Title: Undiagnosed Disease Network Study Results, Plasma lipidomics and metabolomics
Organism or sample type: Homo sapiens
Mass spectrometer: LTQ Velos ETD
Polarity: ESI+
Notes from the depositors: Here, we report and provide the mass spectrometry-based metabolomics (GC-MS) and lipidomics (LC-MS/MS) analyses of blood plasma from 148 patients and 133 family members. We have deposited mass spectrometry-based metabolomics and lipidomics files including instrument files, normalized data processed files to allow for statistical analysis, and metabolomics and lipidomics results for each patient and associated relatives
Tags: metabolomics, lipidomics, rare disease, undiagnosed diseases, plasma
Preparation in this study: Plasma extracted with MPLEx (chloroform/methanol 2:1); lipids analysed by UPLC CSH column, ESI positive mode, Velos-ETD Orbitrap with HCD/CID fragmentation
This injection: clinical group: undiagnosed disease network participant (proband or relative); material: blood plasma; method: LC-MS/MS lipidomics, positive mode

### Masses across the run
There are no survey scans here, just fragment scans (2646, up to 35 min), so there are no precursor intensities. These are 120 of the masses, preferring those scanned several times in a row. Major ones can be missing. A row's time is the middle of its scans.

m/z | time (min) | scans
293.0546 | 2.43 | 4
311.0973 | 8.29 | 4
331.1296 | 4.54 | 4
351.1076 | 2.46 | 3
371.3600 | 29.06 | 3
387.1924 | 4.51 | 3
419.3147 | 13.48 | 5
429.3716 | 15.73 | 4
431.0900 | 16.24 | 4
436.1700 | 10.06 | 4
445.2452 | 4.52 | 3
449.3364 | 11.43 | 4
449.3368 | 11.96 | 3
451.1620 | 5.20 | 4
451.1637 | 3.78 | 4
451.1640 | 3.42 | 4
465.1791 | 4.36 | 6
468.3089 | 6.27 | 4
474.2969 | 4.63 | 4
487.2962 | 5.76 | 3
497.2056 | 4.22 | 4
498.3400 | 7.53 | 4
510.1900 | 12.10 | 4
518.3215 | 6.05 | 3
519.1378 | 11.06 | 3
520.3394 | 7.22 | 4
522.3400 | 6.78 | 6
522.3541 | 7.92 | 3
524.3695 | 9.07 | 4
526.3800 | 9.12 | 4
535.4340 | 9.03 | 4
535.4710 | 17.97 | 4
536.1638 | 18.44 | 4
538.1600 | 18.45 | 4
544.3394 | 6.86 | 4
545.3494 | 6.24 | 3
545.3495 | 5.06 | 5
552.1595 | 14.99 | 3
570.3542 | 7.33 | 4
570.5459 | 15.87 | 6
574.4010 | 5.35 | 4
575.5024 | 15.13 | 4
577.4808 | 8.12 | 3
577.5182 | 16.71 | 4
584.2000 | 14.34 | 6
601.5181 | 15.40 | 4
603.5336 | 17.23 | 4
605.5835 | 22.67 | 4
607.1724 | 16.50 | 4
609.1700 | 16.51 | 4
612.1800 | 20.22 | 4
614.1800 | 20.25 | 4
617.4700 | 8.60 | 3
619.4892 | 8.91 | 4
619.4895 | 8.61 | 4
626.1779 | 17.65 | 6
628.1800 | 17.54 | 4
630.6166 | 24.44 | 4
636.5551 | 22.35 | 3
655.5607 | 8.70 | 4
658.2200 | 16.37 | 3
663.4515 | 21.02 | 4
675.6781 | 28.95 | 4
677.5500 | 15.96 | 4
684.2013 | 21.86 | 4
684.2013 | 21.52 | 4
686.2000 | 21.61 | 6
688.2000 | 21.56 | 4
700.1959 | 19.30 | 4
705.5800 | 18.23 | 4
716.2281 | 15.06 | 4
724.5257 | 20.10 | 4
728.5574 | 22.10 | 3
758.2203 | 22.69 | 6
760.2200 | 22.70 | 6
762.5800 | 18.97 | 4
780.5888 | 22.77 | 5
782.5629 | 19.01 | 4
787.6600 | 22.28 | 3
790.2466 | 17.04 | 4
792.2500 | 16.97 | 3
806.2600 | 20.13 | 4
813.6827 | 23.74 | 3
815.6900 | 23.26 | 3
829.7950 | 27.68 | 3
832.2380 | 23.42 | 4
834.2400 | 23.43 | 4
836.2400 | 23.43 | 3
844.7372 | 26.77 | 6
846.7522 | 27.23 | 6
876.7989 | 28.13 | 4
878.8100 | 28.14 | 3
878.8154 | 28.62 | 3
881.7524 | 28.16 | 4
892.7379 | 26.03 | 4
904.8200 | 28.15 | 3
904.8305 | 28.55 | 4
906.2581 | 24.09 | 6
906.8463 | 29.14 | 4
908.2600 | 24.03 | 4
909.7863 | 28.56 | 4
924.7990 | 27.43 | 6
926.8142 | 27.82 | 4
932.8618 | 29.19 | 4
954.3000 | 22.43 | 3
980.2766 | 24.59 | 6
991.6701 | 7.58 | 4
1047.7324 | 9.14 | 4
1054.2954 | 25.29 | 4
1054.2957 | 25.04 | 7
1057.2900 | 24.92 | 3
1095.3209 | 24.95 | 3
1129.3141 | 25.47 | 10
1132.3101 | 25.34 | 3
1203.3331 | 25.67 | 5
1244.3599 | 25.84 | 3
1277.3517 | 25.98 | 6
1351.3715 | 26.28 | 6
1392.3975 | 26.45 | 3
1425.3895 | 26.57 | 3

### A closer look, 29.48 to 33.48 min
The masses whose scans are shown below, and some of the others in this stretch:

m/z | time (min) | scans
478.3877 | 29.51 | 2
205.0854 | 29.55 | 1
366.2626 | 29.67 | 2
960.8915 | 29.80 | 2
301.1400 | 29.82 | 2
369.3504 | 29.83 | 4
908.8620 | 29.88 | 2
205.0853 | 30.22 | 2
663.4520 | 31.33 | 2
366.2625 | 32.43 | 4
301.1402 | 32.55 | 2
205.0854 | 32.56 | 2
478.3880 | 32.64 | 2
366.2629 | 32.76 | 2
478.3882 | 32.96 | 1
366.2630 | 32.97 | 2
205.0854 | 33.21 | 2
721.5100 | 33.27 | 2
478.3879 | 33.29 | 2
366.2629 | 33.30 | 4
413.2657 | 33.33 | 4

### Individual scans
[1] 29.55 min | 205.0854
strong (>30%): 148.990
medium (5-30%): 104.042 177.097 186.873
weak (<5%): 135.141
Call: Best ion formula, uncertain: C12H13O3+. A better scan would help confirm this. Much of the strong signal is not assigned to this ion.

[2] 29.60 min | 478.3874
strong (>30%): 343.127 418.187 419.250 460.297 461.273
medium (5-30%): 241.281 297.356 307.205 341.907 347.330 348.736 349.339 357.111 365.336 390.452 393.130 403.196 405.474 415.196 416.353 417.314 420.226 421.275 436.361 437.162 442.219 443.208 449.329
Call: Best ion formula, uncertain: C29H52NO4+. A better scan would help confirm this. Much of the strong signal is not assigned to this ion.

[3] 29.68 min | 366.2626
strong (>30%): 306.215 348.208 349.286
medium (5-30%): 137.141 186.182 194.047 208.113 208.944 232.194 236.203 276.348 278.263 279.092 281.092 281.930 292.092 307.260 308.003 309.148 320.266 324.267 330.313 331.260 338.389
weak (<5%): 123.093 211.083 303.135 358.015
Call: Best ion formula, uncertain: C21H36NO4+. A better scan would help confirm this. Much of the strong signal is not assigned to this ion.

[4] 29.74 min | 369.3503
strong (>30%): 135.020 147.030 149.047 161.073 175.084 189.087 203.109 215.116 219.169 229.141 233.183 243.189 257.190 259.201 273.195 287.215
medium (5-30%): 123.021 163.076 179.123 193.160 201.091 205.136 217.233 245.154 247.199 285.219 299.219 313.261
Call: Composition C27H45+; not identified further. A better scan would help confirm this. Much of the strong signal is not assigned to this ion.

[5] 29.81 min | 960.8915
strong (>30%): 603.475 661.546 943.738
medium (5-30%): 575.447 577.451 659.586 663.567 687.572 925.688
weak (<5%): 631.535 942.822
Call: Composition C61H118NO6+; not identified further. A better scan would help confirm this. Much of the strong signal is not assigned to this ion.

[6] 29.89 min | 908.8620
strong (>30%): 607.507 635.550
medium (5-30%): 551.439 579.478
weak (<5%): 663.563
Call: Composition C57H114NO6+; not identified further. A better scan would help confirm this. Much of the strong signal is not assigned to this ion.

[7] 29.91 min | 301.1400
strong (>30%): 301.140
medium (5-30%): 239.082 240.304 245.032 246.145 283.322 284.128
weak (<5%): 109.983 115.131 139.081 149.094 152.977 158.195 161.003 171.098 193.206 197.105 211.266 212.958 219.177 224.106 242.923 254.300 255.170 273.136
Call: Best ion formula, uncertain: C16H22NaO4+. A better scan would help confirm this.

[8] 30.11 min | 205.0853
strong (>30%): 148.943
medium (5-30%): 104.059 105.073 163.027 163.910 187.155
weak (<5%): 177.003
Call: Best ion formula, uncertain: C12H13O3+. A better scan would help confirm this. Much of the strong signal is not assigned to this ion.

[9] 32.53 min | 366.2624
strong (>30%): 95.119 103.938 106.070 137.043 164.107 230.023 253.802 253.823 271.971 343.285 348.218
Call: Best ion formula, uncertain: C21H36NO4+. A better scan would help confirm this.

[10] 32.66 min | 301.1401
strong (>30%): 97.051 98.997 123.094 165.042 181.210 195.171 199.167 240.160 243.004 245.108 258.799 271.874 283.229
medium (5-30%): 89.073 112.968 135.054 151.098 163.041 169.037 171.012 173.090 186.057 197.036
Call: Best ion formula, uncertain: C16H22NaO4+. A better scan would help confirm this.

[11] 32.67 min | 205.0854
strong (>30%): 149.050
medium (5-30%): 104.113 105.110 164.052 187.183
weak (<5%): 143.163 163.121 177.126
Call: Composition C12H13O3+; not identified further. A better scan would help confirm this. Much of the strong signal is not assigned to this ion.

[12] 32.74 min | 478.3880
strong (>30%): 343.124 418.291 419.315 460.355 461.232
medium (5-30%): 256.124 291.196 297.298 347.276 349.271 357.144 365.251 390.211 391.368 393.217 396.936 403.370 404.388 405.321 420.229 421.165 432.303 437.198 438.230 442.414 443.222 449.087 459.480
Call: Best ion formula, uncertain: C29H52NO4+. Much of the strong signal is not assigned to this ion.

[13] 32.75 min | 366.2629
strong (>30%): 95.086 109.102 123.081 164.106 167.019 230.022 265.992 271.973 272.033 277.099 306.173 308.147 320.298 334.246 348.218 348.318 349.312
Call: Best ion formula, uncertain: C21H36NO4+.

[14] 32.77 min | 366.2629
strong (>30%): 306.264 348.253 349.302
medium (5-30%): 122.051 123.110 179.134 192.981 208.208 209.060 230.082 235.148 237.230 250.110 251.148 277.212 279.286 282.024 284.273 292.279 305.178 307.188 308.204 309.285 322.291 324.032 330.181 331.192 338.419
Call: Composition C21H36NO4+; not identified further.

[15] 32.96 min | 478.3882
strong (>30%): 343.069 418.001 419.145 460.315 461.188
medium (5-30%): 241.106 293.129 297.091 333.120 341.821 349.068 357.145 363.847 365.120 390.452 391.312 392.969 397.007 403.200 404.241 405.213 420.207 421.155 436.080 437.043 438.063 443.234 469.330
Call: Best ion formula, uncertain: C29H52NO4+. Much of the strong signal is not assigned to this ion.

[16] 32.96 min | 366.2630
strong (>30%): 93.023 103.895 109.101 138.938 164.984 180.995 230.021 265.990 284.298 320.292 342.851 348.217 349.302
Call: Best ion formula, uncertain: C21H36NO4+. A better scan would help confirm this.

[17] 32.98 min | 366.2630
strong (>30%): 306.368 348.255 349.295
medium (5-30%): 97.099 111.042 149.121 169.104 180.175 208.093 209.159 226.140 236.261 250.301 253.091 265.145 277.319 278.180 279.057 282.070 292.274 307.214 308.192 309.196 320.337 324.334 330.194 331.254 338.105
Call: Best ion formula, uncertain: C21H36NO4+. Much of the strong signal is not assigned to this ion.

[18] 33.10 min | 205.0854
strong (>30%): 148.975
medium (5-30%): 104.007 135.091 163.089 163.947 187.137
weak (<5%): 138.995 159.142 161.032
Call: Composition C12H13O3+; not identified further. A better scan would help confirm this. Much of the strong signal is not assigned to this ion.

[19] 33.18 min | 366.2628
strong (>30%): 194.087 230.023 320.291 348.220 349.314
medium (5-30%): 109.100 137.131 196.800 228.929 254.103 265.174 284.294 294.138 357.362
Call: Best ion formula, uncertain: C21H36NO4+. A better scan would help confirm this.

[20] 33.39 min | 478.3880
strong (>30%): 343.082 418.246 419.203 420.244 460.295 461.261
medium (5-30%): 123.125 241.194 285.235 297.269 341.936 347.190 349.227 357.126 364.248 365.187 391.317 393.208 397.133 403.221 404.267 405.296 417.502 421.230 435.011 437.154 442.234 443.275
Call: Best ion formula, uncertain: C29H52NO4+. Much of the strong signal is not assigned to this ion.

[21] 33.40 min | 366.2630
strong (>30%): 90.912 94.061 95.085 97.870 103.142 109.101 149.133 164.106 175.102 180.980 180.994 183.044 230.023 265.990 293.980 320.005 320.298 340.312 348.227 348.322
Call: Best ion formula, uncertain: C21H36NO4+. A better scan would help confirm this.

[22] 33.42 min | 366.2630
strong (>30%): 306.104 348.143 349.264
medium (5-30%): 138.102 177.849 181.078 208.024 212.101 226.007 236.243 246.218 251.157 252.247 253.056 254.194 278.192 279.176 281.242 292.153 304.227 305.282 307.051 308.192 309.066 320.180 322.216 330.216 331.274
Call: Best ion formula, uncertain: C21H36NO4+. Much of the strong signal is not assigned to this ion.

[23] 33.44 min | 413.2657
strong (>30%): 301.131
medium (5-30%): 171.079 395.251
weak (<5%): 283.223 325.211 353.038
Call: Best ion formula, uncertain: C24H38NaO4+. A better scan would help confirm this.

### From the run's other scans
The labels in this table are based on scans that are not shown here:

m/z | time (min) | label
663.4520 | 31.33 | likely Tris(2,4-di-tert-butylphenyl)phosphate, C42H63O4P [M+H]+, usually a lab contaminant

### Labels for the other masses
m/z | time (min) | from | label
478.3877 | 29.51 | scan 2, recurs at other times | tentatively C29H52NO4+ (the spectrum may be mixed) (perhaps background, or a peak's tail)
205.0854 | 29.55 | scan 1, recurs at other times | tentatively C12H13O3+ (the spectrum may be mixed) (perhaps background, or a peak's tail)
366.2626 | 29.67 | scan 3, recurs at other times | tentatively C21H36NO4+ (the spectrum may be mixed) (perhaps background, or a peak's tail)
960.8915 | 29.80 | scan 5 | probably C61H118NO6+ (the spectrum may be mixed)
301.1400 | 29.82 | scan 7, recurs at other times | tentatively C16H22NaO4+ (perhaps background, or a peak's tail)
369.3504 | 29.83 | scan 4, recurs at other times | probably C27H45+ (the spectrum may be mixed) (perhaps background, or a peak's tail)
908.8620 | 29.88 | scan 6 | probably C57H114NO6+ (the spectrum may be mixed)
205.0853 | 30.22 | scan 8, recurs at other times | tentatively C12H13O3+ (the spectrum may be mixed) (perhaps background, or a peak's tail)
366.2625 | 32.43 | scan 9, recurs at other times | tentatively C21H36NO4+ (perhaps background, or a peak's tail)
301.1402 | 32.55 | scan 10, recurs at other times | tentatively C16H22NaO4+ (perhaps background, or a peak's tail)
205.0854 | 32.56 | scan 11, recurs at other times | probably C12H13O3+ (the spectrum may be mixed) (perhaps background, or a peak's tail)
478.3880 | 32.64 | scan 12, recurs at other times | tentatively C29H52NO4+ (the spectrum may be mixed) (perhaps background, or a peak's tail)
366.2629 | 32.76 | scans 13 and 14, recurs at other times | tentatively C21H36NO4+ (perhaps background, or a peak's tail)
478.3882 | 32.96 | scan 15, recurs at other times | tentatively C29H52NO4+ (the spectrum may be mixed) (perhaps background, or a peak's tail)
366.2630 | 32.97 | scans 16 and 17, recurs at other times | tentatively C21H36NO4+ (perhaps background, or a peak's tail)
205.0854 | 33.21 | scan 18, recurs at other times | probably C12H13O3+ (the spectrum may be mixed) (perhaps background, or a peak's tail)
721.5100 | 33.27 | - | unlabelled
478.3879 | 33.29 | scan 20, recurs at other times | tentatively C29H52NO4+ (the spectrum may be mixed) (perhaps background, or a peak's tail)
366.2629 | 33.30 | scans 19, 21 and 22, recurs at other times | tentatively C21H36NO4+ (perhaps background, or a peak's tail)
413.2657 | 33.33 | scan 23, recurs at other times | tentatively C24H38NaO4+ (perhaps background, or a peak's tail)